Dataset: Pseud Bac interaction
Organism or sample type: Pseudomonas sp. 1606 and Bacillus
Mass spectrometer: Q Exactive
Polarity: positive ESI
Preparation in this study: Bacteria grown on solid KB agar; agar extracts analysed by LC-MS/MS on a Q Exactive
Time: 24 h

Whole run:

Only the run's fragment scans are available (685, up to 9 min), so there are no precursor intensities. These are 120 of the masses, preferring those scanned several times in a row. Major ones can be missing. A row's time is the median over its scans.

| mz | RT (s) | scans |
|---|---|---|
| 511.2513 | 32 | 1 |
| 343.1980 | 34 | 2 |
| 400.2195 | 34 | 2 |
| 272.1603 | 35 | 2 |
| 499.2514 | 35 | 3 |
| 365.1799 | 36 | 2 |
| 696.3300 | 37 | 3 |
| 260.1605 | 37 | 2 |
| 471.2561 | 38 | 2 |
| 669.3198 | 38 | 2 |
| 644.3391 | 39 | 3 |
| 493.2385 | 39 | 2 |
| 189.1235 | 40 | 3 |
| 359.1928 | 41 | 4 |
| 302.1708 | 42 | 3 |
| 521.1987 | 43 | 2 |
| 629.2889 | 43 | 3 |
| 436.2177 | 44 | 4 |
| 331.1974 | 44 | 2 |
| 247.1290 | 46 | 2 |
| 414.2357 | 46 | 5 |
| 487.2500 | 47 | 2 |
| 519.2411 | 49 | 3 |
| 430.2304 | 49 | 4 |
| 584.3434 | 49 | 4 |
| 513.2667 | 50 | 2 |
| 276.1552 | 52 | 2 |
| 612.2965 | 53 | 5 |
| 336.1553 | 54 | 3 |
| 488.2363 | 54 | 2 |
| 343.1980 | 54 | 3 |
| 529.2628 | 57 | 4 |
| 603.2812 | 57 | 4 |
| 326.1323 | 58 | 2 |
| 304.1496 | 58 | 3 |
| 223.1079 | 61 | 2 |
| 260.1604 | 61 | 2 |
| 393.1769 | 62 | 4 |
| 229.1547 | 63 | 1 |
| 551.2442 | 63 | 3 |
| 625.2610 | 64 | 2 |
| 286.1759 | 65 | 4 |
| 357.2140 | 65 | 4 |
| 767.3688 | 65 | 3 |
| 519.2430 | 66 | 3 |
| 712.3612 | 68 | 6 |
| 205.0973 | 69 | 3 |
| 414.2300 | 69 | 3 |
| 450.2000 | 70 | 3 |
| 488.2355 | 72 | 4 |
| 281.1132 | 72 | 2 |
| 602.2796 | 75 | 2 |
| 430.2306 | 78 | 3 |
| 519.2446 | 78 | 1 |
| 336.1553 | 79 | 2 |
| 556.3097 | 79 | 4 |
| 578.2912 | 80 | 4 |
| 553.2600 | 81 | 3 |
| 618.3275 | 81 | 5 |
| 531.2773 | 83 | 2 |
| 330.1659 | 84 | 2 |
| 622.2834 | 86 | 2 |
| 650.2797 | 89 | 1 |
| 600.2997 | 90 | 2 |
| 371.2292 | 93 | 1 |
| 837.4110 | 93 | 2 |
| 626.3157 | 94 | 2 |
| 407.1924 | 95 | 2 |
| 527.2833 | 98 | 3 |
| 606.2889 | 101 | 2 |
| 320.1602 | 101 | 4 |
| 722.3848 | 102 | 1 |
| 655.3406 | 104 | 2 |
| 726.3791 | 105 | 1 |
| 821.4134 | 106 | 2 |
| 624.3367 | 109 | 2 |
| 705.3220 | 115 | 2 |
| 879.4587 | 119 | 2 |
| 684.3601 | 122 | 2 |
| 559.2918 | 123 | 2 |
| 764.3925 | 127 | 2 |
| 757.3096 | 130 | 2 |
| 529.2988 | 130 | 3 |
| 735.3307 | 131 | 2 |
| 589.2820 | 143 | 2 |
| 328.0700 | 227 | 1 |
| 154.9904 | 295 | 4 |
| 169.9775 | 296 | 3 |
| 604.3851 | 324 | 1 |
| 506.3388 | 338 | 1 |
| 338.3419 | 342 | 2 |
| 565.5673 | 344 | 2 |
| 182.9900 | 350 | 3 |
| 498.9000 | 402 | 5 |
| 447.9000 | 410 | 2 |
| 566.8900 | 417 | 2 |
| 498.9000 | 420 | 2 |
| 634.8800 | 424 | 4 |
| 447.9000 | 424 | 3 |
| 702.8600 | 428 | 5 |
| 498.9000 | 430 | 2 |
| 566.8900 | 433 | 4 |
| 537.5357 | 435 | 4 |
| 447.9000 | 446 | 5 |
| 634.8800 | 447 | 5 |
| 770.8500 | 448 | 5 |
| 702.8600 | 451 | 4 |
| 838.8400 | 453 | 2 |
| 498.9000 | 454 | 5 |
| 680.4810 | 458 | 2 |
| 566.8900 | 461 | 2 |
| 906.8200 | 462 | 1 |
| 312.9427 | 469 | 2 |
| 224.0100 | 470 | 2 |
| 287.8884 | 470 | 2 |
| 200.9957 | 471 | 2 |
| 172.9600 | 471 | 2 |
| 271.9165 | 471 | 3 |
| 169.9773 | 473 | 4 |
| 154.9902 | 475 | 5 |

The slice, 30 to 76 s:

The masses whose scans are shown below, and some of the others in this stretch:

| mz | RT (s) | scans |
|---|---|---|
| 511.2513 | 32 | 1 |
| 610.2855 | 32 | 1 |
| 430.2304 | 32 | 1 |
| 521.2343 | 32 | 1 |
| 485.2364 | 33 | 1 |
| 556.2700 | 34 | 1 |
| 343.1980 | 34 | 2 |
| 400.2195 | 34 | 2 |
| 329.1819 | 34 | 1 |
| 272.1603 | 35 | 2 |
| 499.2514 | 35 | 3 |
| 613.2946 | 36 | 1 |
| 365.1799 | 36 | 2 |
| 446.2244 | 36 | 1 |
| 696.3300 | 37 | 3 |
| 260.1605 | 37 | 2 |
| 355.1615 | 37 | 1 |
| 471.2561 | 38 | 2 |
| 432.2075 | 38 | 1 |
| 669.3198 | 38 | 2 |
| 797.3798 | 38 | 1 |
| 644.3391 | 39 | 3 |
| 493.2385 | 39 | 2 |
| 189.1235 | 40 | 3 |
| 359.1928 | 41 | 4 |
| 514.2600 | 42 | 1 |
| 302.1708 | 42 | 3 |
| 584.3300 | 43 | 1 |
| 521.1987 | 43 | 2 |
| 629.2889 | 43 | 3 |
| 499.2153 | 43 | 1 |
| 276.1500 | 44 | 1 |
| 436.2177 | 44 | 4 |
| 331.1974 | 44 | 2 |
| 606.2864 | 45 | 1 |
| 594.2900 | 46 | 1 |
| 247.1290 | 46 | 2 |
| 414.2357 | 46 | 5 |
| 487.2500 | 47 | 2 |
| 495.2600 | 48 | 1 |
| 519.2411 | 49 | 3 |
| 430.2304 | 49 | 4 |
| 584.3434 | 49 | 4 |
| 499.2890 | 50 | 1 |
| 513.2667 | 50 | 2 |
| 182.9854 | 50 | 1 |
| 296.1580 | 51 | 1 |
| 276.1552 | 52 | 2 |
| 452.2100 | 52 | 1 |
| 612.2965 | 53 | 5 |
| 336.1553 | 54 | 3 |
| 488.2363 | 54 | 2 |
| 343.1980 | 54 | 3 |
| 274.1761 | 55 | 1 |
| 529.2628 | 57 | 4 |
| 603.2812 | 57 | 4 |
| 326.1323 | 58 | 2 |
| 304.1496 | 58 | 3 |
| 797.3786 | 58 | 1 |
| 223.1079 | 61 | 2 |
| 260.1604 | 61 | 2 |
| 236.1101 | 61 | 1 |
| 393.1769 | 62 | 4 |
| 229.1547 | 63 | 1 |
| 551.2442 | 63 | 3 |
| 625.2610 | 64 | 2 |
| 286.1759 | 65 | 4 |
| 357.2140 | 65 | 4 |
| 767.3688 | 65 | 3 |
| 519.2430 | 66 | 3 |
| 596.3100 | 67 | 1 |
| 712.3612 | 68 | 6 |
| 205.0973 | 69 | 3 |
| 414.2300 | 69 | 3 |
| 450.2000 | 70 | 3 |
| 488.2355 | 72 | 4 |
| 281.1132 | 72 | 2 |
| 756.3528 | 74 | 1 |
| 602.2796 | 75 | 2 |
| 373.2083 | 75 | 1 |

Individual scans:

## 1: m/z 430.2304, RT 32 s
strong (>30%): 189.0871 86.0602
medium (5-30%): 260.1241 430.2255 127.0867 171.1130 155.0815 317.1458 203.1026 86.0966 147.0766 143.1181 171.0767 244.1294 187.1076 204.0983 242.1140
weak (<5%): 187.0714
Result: C18H32N5O7+; most likely C18H31N5O7 as [M+H]+. No structure assigned.
Peak formulas, by exact mass:
  430.2255 C18H32N5O7+ (precursor)
  317.1458 C12H21N4O6+
  260.1241 C10H18N3O5+
  244.1294 C10H18N3O4+
  242.1140 C10H16N3O4+
  204.0983 C7H14N3O4+
  203.1026 C8H15N2O4+
  189.0871 C7H13N2O4+
  187.1076 C8H15N2O3+
  187.0714 C7H11N2O4+
  171.1130 C8H15N2O2+
  171.0767 C7H11N2O3+
  155.0815 C7H11N2O2+
  147.0766 C5H11N2O3+
  143.1181 C7H15N2O+
  127.0867 C6H11N2O+
  86.0966 C5H12N+
  86.0602 C4H8NO+

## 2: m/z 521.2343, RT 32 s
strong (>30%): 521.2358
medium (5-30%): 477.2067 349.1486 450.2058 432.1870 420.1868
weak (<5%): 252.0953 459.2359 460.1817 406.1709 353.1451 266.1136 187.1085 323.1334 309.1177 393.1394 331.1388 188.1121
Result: C21H34N6NaO8+; most likely C21H34N6O8 as [M+Na]+. No structure assigned.
Peak formulas, by exact mass:
  521.2358 C21H34N6NaO8+ (precursor)
  477.2067 C19H30N6NaO7+ loss of C2H4O
  460.1817 C19H27N5NaO7+ loss of C2H7NO
  323.1334 C12H20N4NaO5+
  309.1177 C11H18N4NaO5+
  266.1136 C12H16N3O4+
  187.1085 C8H15N2O3+

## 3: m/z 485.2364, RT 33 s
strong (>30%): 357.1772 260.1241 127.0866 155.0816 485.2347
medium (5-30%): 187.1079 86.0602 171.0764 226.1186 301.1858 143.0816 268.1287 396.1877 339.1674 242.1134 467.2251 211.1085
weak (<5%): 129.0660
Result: C20H33N6O8+; most likely C20H32N6O8 as [M+H]+. No structure assigned.
Peak formulas, by exact mass:
  485.2347 C20H33N6O8+ (precursor)
  467.2251 C20H31N6O7+ loss of H2O
  396.1877 C17H26N5O6+ loss of C3H7NO2
  357.1772 C15H25N4O6+
  339.1674 C15H23N4O5+
  268.1287 C12H18N3O4+
  260.1241 C10H18N3O5+
  242.1134 C10H16N3O4+
  226.1186 C10H16N3O3+
  211.1085 C10H15N2O3+
  187.1079 C8H15N2O3+
  171.0764 C7H11N2O3+
  155.0816 C7H11N2O2+
  143.0816 C6H11N2O2+
  129.0660 C5H9N2O2+
  127.0866 C6H11N2O+
  86.0602 C4H8NO+

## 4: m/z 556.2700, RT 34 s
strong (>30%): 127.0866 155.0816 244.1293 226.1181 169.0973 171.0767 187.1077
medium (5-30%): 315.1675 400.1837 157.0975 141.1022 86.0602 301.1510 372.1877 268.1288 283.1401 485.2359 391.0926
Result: Fragments with one fitting formula: 171.0767 C7H11N2O3+, 169.0973 C8H13N2O2+, 157.0975 C7H13N2O2+, 155.0816 C7H11N2O2+, 141.1022 C7H13N2O+, 127.0866 C6H11N2O+, 86.0602 C4H8NO+. Formula: undetermined. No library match.

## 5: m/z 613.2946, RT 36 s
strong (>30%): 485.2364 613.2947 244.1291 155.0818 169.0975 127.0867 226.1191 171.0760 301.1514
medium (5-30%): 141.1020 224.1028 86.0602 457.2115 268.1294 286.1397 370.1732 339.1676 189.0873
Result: C25H41N8O10+; most likely C25H40N8O10 as [M+H]+. No structure assigned.
Peak formulas, by exact mass:
  613.2947 C25H41N8O10+ (precursor)
  370.1732 C15H24N5O6+
  339.1676 C15H23N4O5+
  286.1397 C12H20N3O5+
  268.1294 C12H18N3O4+
  244.1291 C10H18N3O4+
  226.1191 C10H16N3O3+
  224.1028 C10H14N3O3+
  189.0873 C7H13N2O4+
  171.0760 C7H11N2O3+
  169.0975 C8H13N2O2+
  155.0818 C7H11N2O2+
  141.1020 C7H13N2O+
  127.0867 C6H11N2O+
  86.0602 C4H8NO+

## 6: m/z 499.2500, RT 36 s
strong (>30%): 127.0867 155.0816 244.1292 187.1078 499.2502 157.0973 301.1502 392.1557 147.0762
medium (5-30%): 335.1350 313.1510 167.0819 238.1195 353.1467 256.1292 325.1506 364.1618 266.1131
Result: Elutes with scan 2, and the two masses fit one molecule, C21H34N6O8, as [M+Na]+ there and [M+H]+ here. So this ion is probably C21H35N6O8+.
Peak formulas, by exact mass:
  499.2502 C21H35N6O8+ (precursor)
  364.1618 C16H22N5O5+
  353.1467 C15H21N4O6+
  335.1350 C15H19N4O5+
  325.1506 C14H21N4O5+
  313.1510 C13H21N4O5+
  301.1502 C12H21N4O5+
  266.1131 C12H16N3O4+
  256.1292 C11H18N3O4+
  244.1292 C10H18N3O4+
  238.1195 C11H16N3O3+
  187.1078 C8H15N2O3+
  167.0819 C8H11N2O2+
  157.0973 C7H13N2O2+
  155.0816 C7H11N2O2+
  147.0762 C5H11N2O3+
  127.0867 C6H11N2O+

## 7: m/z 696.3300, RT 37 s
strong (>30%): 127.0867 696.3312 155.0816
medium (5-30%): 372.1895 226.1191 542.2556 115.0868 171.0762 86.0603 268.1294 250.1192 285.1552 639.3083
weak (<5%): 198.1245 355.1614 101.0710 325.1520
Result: C29H46N9O11+; most likely C29H45N9O11 as [M+H]+. No structure assigned.
Structure candidates for C29H45N9O11 [M+H]+, most likely first:
  CC(NC(=O)CNC(=O)C(CCC(N)=O)NC(=O)C1CCCN1C(=O)CNC(=O)C1CC(O)CN1C(=O)C1CCCN1C(=O)CN)C(=O)O (in silico) (21%)
  none of these (79%)
Peak formulas, by exact mass:
  696.3312 C29H46N9O11+ (precursor)
  639.3083 C27H43N8O10+ loss of C2H3NO
  268.1294 C12H18N3O4+
  250.1192 C12H16N3O3+
  226.1191 C10H16N3O3+
  198.1245 C9H16N3O2+
  171.0762 C7H11N2O3+
  155.0816 C7H11N2O2+
  127.0867 C6H11N2O+
  115.0868 C5H11N2O+
  101.0710 C4H9N2O+
  86.0603 C4H8NO+

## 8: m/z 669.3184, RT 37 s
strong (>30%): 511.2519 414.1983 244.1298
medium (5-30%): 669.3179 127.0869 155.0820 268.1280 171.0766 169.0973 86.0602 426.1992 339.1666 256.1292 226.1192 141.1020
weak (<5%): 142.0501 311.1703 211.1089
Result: Fragments with one fitting formula: 171.0766 C7H11N2O3+, 169.0973 C8H13N2O2+, 155.0820 C7H11N2O2+, 127.0869 C6H11N2O+, 86.0602 C4H8NO+. Formula: undetermined. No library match.

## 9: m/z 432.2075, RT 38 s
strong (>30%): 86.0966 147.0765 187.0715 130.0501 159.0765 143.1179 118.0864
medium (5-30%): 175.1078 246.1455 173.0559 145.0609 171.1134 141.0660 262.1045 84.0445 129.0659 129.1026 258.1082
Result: C17H30N5O8+; most likely C17H29N5O8 as [M+H]+. No structure assigned. This scan alone may not settle the call.
Peak formulas, by exact mass:
  262.1045 C9H16N3O6+
  258.1082 C10H16N3O5+
  246.1455 C10H20N3O4+
  187.0715 C7H11N2O4+
  175.1078 C7H15N2O3+
  173.0559 C6H9N2O4+
  171.1134 C8H15N2O2+
  159.0765 C6H11N2O3+
  147.0765 C5H11N2O3+
  145.0609 C5H9N2O3+
  143.1179 C7H15N2O+
  141.0660 C6H9N2O2+
  130.0501 C5H8NO3+
  129.1026 C6H13N2O+
  129.0659 C5H9N2O2+
  118.0864 C5H12NO2+
  86.0966 C5H12N+
  84.0445 C4H6NO+

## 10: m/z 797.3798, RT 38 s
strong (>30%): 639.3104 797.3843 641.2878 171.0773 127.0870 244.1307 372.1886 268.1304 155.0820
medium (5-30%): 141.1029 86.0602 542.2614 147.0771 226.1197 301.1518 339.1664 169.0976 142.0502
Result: C33H53N10O13+; most likely C33H52N10O13 as [M+H]+. No structure assigned.
Peak formulas, by exact mass:
  797.3843 C33H53N10O13+ (precursor)
  244.1307 C11H14N7+
  226.1197 C10H16N3O3+
  171.0773 C7H11N2O3+
  169.0976 C8H13N2O2+
  155.0820 C7H11N2O2+
  147.0771 C5H11N2O3+
  142.0502 C6H8NO3+
  141.1029 C7H13N2O+
  127.0870 C6H11N2O+
  86.0602 C4H8NO+

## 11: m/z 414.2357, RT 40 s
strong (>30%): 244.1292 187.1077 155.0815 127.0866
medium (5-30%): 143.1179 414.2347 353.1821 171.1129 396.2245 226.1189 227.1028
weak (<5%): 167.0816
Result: Likely CC(N)C(=O)NC(C(=O)NCC(=O)N1CCCC1C(=O)NC(C)C(=O)O)C(C)C or a close isomer (C18H31N5O6, [M+H]+). Class: Polypeptides.
Peak formulas, by exact mass:
  414.2347 C18H32N5O6+ (precursor)
  396.2245 C18H30N5O5+ loss of H2O
  353.1821 C16H25N4O5+ loss of C2H7NO
  244.1292 C10H18N3O4+
  227.1028 C10H15N2O4+
  226.1189 C10H16N3O3+
  187.1077 C8H15N2O3+
  171.1129 C8H15N2O2+
  167.0816 C8H11N2O2+
  155.0815 C7H11N2O2+
  143.1179 C7H15N2O+
  127.0866 C6H11N2O+

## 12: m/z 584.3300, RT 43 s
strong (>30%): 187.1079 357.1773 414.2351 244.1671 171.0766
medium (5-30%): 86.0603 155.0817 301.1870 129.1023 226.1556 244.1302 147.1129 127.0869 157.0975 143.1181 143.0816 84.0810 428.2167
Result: Fragments with one fitting formula: 171.0766 C7H11N2O3+, 157.0975 C7H13N2O2+, 155.0817 C7H11N2O2+, 147.1129 C6H15N2O2+, 143.1181 C7H15N2O+, 143.0816 C6H11N2O2+, 129.1023 C6H13N2O+, 127.0869 C6H11N2O+, 86.0603 C4H8NO+, 84.0810 C5H10N+. Candidate ion formulas, none certain: C27H46N5O9+ 0.15. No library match.

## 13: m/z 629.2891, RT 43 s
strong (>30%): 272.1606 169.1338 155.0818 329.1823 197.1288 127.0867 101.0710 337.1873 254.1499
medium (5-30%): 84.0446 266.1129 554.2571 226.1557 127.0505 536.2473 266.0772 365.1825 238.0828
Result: C25H41N8O11+; most likely C25H40N8O11 as [M+H]+. No structure assigned.
Structure candidates for C25H40N8O11 [M+H]+, most likely first:
  CC(C)C(NC(=O)C1CCCN1C(=O)CNC(=O)C(CCC(N)=O)NC(=O)C(CC(=O)O)NC(=O)CN)C(=O)NCC(=O)O (in silico) (17%)
  none of these (83%)
Peak formulas, by exact mass:
  554.2571 C23H36N7O9+ loss of C2H5NO2
  536.2473 C23H34N7O8+ loss of C2H7NO3
  272.1606 C12H22N3O4+
  266.1129 C12H16N3O4+
  266.0772 C11H12N3O5+
  254.1499 C12H20N3O3+
  226.1557 C11H20N3O2+
  197.1288 C10H17N2O2+
  169.1338 C9H17N2O+
  155.0818 C7H11N2O2+
  127.0867 C6H11N2O+
  127.0505 C5H7N2O2+
  101.0710 C4H9N2O+
  84.0446 C4H6NO+

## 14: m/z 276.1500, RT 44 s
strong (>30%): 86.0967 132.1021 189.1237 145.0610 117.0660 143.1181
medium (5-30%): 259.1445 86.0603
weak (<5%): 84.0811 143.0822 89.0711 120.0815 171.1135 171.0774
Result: Fragments with one fitting formula: 143.1181 C7H15N2O+, 117.0660 C4H9N2O2+, 86.0967 C5H12N+. Often a marker: 86.0967 (leucine or isoleucine immonium); isomers are possible. Formula: undetermined. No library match.

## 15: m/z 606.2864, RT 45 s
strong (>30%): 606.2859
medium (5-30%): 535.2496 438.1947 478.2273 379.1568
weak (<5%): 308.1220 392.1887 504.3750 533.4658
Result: Ion formula probably C25H41N7NaO9+.

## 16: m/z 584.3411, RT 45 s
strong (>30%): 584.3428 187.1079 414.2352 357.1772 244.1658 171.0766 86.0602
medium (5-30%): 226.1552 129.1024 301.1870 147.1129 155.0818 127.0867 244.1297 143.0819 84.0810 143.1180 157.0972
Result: Fragments with one fitting formula: 171.0766 C7H11N2O3+, 157.0972 C7H13N2O2+, 155.0818 C7H11N2O2+, 147.1129 C6H15N2O2+, 143.1180 C7H15N2O+, 143.0819 C6H11N2O2+, 129.1024 C6H13N2O+, 127.0867 C6H11N2O+, 86.0602 C4H8NO+, 84.0810 C5H10N+. Formula: undetermined. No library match.

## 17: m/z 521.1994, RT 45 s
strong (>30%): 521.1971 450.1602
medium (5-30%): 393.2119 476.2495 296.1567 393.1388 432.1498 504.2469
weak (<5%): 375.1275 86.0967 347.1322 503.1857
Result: C20H30N6NaO9+; most likely C20H30N6O9 as [M+Na]+. No structure assigned.
Peak formulas, by exact mass:
  521.1971 C20H30N6NaO9+ (precursor)
  503.1857 C20H28N6NaO8+ loss of H2O
  450.1602 C17H25N5NaO8+ loss of C3H5NO
  393.1388 C15H22N4NaO7+
  296.1567 C9H22N5O6+
  86.0967 C5H12N+

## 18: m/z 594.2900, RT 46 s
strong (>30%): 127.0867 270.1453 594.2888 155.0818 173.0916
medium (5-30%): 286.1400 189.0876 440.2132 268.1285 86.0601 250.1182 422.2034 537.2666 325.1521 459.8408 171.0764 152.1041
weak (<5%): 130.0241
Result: [M+H]+ of C26H39N7O9; a weak lead is NCC(=O)N1CCCC1C(=O)N1CC(O)CC1C(=O)NCC(=O)N1CCCC1C(=O)N1CC(O)CC1C(=O)NCC=O or something close to it.
Peak formulas, by exact mass:
  594.2888 C26H40N7O9+ (precursor)
  537.2666 C24H37N6O8+ loss of C2H3NO
  440.2132 C19H30N5O7+
  422.2034 C19H28N5O6+
  286.1400 C12H20N3O5+
  268.1285 C12H18N3O4+
  250.1182 C12H16N3O3+
  173.0916 C7H13N2O3+
  171.0764 C7H11N2O3+
  155.0818 C7H11N2O2+
  152.1041 C4H14N3O3+
  130.0241 C3H4N3O3+
  127.0867 C6H11N2O+
  86.0601 C4H8NO+

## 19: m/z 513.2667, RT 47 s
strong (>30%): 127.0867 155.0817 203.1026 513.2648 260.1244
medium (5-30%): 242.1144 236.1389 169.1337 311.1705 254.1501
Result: Likely CC(C)C(NC(=O)C1CCCN1C(=O)CN)C(=O)NCC(=O)N1CCCC1C(=O)NC(CO)C(=O)O or a close isomer (C22H36N6O8, [M+H]+). Class: Polypeptides.
Peak formulas, by exact mass:
  513.2648 C22H37N6O8+ (precursor)
  260.1244 C10H18N3O5+
  254.1501 C12H20N3O3+
  242.1144 C10H16N3O4+
  236.1389 C12H18N3O2+
  203.1026 C8H15N2O4+
  169.1337 C9H17N2O+
  155.0817 C7H11N2O2+
  127.0867 C6H11N2O+

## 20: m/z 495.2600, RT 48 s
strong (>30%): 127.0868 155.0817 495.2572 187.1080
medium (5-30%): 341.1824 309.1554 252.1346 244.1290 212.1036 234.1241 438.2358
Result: Fragments with one fitting formula: 155.0817 C7H11N2O2+, 127.0868 C6H11N2O+. Candidate ion formulas, none certain: C27H35N4O5+ 0.36. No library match.

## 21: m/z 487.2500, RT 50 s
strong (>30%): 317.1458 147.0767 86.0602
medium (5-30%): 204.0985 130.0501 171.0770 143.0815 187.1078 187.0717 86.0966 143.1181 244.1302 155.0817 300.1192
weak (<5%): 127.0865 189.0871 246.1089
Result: Fragments with one fitting formula: 171.0770 C7H11N2O3+, 155.0817 C7H11N2O2+, 147.0767 C5H11N2O3+, 143.1181 C7H15N2O+, 143.0815 C6H11N2O2+, 130.0501 C5H8NO3+, 86.0966 C5H12N+, 86.0602 C4H8NO+. Candidate ion formulas, none certain: C19H39N2O12+ 0.28. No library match.

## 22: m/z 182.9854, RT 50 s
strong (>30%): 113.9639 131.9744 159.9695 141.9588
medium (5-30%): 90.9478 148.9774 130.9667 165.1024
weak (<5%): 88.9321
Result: Likely iron adduct ion: FeC5H7N2O2+.

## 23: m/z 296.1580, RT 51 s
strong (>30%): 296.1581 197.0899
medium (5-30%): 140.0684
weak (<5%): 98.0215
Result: C12H23N3NaO4+; most likely C12H23N3O4 as [M+Na]+. No structure assigned.
Structure candidates for C12H23N3O4 [M+Na]+, most likely first:
  Gly-Val-Val, CC(C)C(NC(=O)C(NC(=O)CN)C(C)C)C(=O)O (49%)
  none of these (51%)
Peak formulas, by exact mass:
  296.1581 C12H23N3NaO4+ (precursor)
  197.0899 C7H14N2NaO3+ loss of C5H9NO
  140.0684 C5H11NNaO2+
  98.0215 C2H5NNaO2+

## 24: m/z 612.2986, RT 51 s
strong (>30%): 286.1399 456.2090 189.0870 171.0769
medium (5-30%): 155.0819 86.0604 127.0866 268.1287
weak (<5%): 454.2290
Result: Ion formula probably C26H42N7O10+. This ion alone may not settle the call.
Peak formulas, by exact mass:
  456.2090 C19H30N5O8+
  454.2290 C20H32N5O7+
  286.1399 C12H20N3O5+
  268.1287 C12H18N3O4+
  189.0870 C7H13N2O4+
  171.0769 C7H11N2O3+
  155.0819 C7H11N2O2+
  127.0866 C6H11N2O+
  86.0604 C4H8NO+

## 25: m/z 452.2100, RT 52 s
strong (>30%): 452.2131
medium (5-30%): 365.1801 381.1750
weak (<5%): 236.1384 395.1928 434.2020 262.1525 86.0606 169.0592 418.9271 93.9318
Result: Ion formula probably C18H31N5NaO7+. This ion alone may not settle the call.
Peak formulas, by exact mass:
  452.2131 C18H31N5NaO7+ (precursor)
  434.2020 C18H29N5NaO6+ loss of H2O
  395.1928 C18H27N4O6+
  381.1750 C15H26N4NaO6+ loss of C3H5NO
  365.1801 C15H26N4NaO5+ loss of C3H5NO2
  262.1525 C12H21N3NaO2+
  169.0592 C5H10N2NaO3+
  86.0606 C4H8NO+

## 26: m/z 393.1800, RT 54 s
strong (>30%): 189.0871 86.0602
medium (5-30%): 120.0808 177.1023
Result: Fragments with one fitting formula: 120.0808 C8H10N+, 86.0602 C4H8NO+. Often a marker: 120.0808 (phenylalanine immonium); isomers are possible. Candidate ion formulas, none certain: C15H29N4O6S+ 0.33; C23H25N2O4+ 0.11. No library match.

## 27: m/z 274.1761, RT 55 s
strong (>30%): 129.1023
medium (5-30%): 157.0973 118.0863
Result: Elutes with scan 23, and the two masses fit one molecule, C12H23N3O4, as [M+Na]+ there and [M+H]+ here. So this ion is probably C12H24N3O4+.
Structure candidates for C12H23N3O4 [M+H]+, most likely first:
  Gly-Val-Val, CC(C)C(NC(=O)C(NC(=O)CN)C(C)C)C(=O)O (43%)
  none of these (57%)
Peak formulas, by exact mass:
  157.0973 C7H13N2O2+
  129.1023 C6H13N2O+
  118.0863 C5H12NO2+

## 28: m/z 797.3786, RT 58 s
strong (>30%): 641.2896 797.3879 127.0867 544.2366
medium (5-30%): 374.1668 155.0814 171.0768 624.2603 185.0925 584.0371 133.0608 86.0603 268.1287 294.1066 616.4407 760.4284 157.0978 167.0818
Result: Fragments with one fitting formula: 171.0768 C7H11N2O3+, 167.0818 C8H11N2O2+, 157.0978 C7H13N2O2+, 127.0867 C6H11N2O+, 86.0603 C4H8NO+. Formula: undetermined. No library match.

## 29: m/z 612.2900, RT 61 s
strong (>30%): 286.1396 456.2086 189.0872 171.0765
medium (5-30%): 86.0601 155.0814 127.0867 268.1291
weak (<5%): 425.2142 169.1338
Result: Fragments with one fitting formula: 171.0765 C7H11N2O3+, 127.0867 C6H11N2O+, 86.0601 C4H8NO+. Formula: undetermined. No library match.

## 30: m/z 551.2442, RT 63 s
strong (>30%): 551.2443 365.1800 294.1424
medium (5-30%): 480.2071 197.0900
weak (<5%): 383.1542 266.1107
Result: Ion formula probably C22H36N6NaO9+.
Peak formulas, by exact mass:
  551.2443 C22H36N6NaO9+ (precursor)
  197.0900 C7H14N2NaO3+

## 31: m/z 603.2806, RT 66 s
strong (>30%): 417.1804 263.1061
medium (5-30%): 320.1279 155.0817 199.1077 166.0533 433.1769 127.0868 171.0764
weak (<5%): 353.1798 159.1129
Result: C25H43N6O9S+; most likely C25H42N6O9S as [M+H]+. No structure assigned. Class: Polypeptides.
Peak formulas, by exact mass:
  417.1804 C17H29N4O6S+
  199.1077 C9H15N2O3+
  171.0764 C7H11N2O3+
  166.0533 C5H12NO3S+
  159.1129 C7H15N2O2+
  155.0817 C7H11N2O2+
  127.0868 C6H11N2O+

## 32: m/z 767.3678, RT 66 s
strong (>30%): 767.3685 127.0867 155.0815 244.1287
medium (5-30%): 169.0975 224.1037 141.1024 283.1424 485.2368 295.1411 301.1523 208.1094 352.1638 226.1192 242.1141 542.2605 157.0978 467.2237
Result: C32H51N10O12+; most likely C32H50N10O12 as [M+H]+. No structure assigned.
Structure candidates for C32H50N10O12 [M+H]+, most likely first:
  CC(NC(=O)C1CCCN1C(=O)CN)C(=O)NCC(=O)N1CCCC1C(=O)NC(CO)C(=O)NCC(=O)N1CCCC1C(=O)NC(C)C(=O)NCC(=O)O (in silico) (12%)
  none of these (88%)
Peak formulas, by exact mass:
  767.3685 C32H51N10O12+ (precursor)
  352.1638 C16H18N9O+
  283.1424 C13H15N8+
  244.1287 C10H18N3O4+
  226.1192 C10H16N3O3+
  224.1037 C10H14N3O3+
  208.1094 C12H16O3+•
  169.0975 C8H13N2O2+
  157.0978 C7H13N2O2+
  155.0815 C7H11N2O2+
  141.1024 C7H13N2O+
  127.0867 C6H11N2O+

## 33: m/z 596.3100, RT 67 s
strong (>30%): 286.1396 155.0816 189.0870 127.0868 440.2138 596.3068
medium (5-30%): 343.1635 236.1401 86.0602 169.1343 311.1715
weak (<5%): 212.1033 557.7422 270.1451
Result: Fragments with one fitting formula: 169.1343 C9H17N2O+, 155.0816 C7H11N2O2+, 127.0868 C6H11N2O+, 86.0602 C4H8NO+. Formula: undetermined. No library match.

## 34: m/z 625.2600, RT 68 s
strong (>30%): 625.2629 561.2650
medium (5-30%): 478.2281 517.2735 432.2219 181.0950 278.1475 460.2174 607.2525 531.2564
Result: Ion formula probably C25H42N6NaO9S+. This ion alone may not settle the call.
Peak formulas, by exact mass:
  625.2629 C25H42N6NaO9S+ (precursor)
  607.2525 C25H40N6NaO8S+ loss of H2O
  561.2650 C24H38N6NaO8+ loss of CH4OS
  517.2735 C23H38N6NaO6+
  278.1475 C12H21N3NaO3+
  181.0950 C7H14N2NaO2+

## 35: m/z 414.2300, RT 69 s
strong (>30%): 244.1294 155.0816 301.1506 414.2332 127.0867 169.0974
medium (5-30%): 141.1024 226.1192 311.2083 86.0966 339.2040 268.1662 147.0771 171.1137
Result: Fragments with one fitting formula: 169.0974 C8H13N2O2+, 155.0816 C7H11N2O2+, 141.1024 C7H13N2O+, 127.0867 C6H11N2O+, 86.0966 C5H12N+. Formula: undetermined. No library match.

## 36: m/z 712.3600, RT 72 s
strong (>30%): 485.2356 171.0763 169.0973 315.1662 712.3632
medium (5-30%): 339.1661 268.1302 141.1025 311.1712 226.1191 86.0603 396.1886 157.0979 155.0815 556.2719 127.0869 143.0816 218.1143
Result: Fragments with one fitting formula: 171.0763 C7H11N2O3+, 169.0973 C8H13N2O2+, 143.0816 C6H11N2O2+, 141.1025 C7H13N2O+, 127.0869 C6H11N2O+, 86.0603 C4H8NO+. Candidate ion formulas, none certain: C29H54N5O15+ 0.09. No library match.

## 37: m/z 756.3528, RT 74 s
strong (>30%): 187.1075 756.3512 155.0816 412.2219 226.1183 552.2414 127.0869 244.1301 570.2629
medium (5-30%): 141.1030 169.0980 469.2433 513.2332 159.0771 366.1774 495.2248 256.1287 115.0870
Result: Ion formula probably C31H50N9O13+.
Peak formulas, by exact mass:
  756.3512 C31H50N9O13+ (precursor)
  256.1287 C11H18N3O4+
  226.1183 C10H16N3O3+
  187.1075 C8H15N2O3+
  169.0980 C8H13N2O2+
  159.0771 C6H11N2O3+
  155.0816 C7H11N2O2+
  141.1030 C7H13N2O+
  127.0869 C6H11N2O+
  115.0870 C5H11N2O+

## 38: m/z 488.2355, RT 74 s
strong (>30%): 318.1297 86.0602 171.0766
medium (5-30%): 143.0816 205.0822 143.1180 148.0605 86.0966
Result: [M+H]+ of C20H33N5O9; a weak lead is CC(C)CC(NC(=O)CN)C(=O)N1CC(O)CC1C(=O)NCC(=O)NC(CCC(=O)O)C(=O)O or something close to it.
Structure candidates for C20H33N5O9 [M+H]+, most likely first:
  CC(C)CC(NC(=O)CN)C(=O)N1CC(O)CC1C(=O)NCC(=O)NC(CCC(=O)O)C(=O)O (41%)
  CCC(C)C(NC(=O)CN)C(=O)N1CC(O)CC1C(=O)NCC(=O)NC(CCC(=O)O)C(=O)O (in silico) (4%)
  none of these (55%)
Peak formulas, by exact mass:
  318.1297 C12H20N3O7+
  205.0822 C7H13N2O5+
  171.0766 C7H11N2O3+
  148.0605 C5H10NO4+
  143.1180 C7H15N2O+
  143.0816 C6H11N2O2+
  86.0966 C5H12N+
  86.0602 C4H8NO+

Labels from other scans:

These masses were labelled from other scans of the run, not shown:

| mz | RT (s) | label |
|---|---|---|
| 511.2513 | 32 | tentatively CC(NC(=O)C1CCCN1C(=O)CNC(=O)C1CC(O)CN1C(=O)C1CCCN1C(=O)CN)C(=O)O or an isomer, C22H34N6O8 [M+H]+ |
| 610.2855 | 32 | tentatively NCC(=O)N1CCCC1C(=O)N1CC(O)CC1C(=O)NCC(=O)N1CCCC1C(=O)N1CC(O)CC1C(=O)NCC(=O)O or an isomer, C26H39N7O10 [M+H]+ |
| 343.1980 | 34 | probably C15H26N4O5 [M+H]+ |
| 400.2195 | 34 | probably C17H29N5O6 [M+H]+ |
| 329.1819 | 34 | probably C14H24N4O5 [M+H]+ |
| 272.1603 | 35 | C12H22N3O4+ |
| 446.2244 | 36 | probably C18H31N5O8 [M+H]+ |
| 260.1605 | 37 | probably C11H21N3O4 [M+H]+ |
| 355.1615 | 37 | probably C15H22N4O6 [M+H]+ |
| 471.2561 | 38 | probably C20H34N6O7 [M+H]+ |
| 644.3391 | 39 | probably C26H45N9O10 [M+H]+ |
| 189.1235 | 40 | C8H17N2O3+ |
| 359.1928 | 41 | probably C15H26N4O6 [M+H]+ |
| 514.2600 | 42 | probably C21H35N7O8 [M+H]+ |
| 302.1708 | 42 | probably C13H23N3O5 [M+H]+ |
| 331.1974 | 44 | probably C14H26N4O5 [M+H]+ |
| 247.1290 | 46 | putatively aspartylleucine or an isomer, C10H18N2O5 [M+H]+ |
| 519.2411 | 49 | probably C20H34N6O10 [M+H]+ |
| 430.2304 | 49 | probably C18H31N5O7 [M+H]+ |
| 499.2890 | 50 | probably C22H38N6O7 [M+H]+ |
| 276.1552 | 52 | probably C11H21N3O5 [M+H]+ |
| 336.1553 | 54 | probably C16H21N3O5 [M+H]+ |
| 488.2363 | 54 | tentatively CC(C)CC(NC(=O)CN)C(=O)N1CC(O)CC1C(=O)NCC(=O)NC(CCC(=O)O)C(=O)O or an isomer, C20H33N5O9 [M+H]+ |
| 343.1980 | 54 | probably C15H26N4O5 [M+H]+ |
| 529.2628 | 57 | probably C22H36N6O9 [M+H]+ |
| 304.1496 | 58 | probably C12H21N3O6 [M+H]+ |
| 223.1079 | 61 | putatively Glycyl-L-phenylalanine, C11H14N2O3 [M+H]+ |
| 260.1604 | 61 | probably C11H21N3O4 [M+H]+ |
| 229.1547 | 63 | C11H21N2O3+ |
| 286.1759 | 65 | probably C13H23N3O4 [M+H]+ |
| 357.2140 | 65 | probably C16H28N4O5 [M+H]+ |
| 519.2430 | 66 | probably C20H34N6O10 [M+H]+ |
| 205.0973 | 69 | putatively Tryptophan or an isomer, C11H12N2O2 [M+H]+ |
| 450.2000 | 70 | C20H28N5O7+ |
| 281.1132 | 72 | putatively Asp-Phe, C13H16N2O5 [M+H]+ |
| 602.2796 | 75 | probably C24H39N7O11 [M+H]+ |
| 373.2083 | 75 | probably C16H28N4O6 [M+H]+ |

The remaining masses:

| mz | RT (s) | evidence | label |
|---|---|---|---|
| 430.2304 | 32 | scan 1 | probably C18H31N5O7 [M+H]+ |
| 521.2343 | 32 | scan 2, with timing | probably [M+Na]+ of the molecule that gives 499.2514 (C21H34N6O8) |
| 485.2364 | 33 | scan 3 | probably C20H32N6O8 [M+H]+ |
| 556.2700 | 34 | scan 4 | unknown |
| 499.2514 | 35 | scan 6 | probably C21H34N6O8 [M+H]+ |
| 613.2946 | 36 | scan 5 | probably C25H40N8O10 [M+H]+ |
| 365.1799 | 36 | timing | probably [M+Na]+ of the molecule that gives 343.1980 (C15H26N4O5) |
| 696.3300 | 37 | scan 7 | probably C29H45N9O11 [M+H]+ |
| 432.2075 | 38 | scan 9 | probably C17H29N5O8 [M+H]+ |
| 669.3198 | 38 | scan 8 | unknown |
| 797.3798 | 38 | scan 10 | probably C33H52N10O13 [M+H]+ |
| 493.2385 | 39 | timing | probably [M+Na]+ of the molecule that gives 471.2561 (C20H34N6O7) |
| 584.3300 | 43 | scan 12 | unknown |
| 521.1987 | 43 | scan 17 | probably C20H30N6O9 [M+Na]+ |
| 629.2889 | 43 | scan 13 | probably C25H40N8O11 [M+H]+ |
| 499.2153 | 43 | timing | probably [M+H]+ of the molecule that gives 521.1987 (C20H30N6O9) |
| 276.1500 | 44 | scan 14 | unknown |
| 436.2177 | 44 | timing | probably [M+Na]+ of the molecule that gives 414.2357 (C18H31N5O6) |
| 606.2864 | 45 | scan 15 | tentatively C25H41N7NaO9+ |
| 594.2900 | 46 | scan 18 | tentatively NCC(=O)N1CCCC1C(=O)N1CC(O)CC1C(=O)NCC(=O)N1CCCC1C(=O)N1CC(O)CC1C(=O)NCC=O or an isomer, C26H39N7O9 [M+H]+ |
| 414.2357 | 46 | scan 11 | likely CC(N)C(=O)NC(C(=O)NCC(=O)N1CCCC1C(=O)NC(C)C(=O)O)C(C)C or an isomer, C18H31N5O6 [M+H]+ |
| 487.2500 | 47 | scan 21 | unknown |
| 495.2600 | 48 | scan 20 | unknown |
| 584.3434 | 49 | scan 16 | unknown |
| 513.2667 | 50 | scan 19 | likely CC(C)C(NC(=O)C1CCCN1C(=O)CN)C(=O)NCC(=O)N1CCCC1C(=O)NC(CO)C(=O)O or an isomer, C22H36N6O8 [M+H]+ |
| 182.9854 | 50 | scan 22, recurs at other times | probably an iron adduct ion (perhaps background, or a peak's tail) |
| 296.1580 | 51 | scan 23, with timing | probably [M+Na]+ of the molecule that gives 274.1761 (C12H23N3O4) |
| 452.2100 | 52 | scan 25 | tentatively C18H31N5NaO7+ |
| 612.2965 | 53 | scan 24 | tentatively C26H42N7O10+ |
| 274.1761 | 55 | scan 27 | probably C12H23N3O4 [M+H]+ |
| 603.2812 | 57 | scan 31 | probably C25H42N6O9S [M+H]+ |
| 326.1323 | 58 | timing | probably [M+Na]+ of the molecule that gives 304.1496 (C12H21N3O6) |
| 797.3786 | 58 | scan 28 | unknown |
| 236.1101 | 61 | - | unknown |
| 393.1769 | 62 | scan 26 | unknown |
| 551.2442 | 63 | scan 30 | tentatively C22H36N6NaO9+ |
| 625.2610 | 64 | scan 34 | tentatively C25H42N6NaO9S+ |
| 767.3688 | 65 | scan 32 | probably C32H50N10O12 [M+H]+ |
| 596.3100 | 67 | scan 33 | unknown |
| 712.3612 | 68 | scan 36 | unknown |
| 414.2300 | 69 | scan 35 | unknown |
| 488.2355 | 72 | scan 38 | tentatively CC(C)CC(NC(=O)CN)C(=O)N1CC(O)CC1C(=O)NCC(=O)NC(CCC(=O)O)C(=O)O or an isomer, C20H33N5O9 [M+H]+ |
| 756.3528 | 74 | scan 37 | tentatively C31H50N9O13+ |

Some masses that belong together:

- At 34 s, 2 masses probably come from one molecule, C15H26N4O5: 343.1980 [M+H]+ and 365.1799 [M+Na]+.
- At 35 s, 2 masses probably come from one molecule, C21H34N6O8: 499.2514 [M+H]+ and 521.2343 [M+Na]+.
- At 38 s, 2 masses probably come from one molecule, C20H34N6O7: 471.2561 [M+H]+ and 493.2385 [M+Na]+.
- At 43 s, 2 masses probably come from one molecule, C20H30N6O9: 521.1987 [M+Na]+ and 499.2153 [M+H]+.
- At 46 s, 2 masses probably come from one molecule, likely CC(N)C(=O)NC(C(=O)NCC(=O)N1CCCC1C(=O)NC(C)C(=O)O)C(C)C or an isomer (C18H31N5O6): 414.2357 [M+H]+ and 436.2177 [M+Na]+.
- At 55 s, 2 masses probably come from one molecule, C12H23N3O4: 274.1761 [M+H]+ and 296.1580 [M+Na]+.
- At 58 s, 2 masses probably come from one molecule, C12H21N3O6: 304.1496 [M+H]+ and 326.1323 [M+Na]+.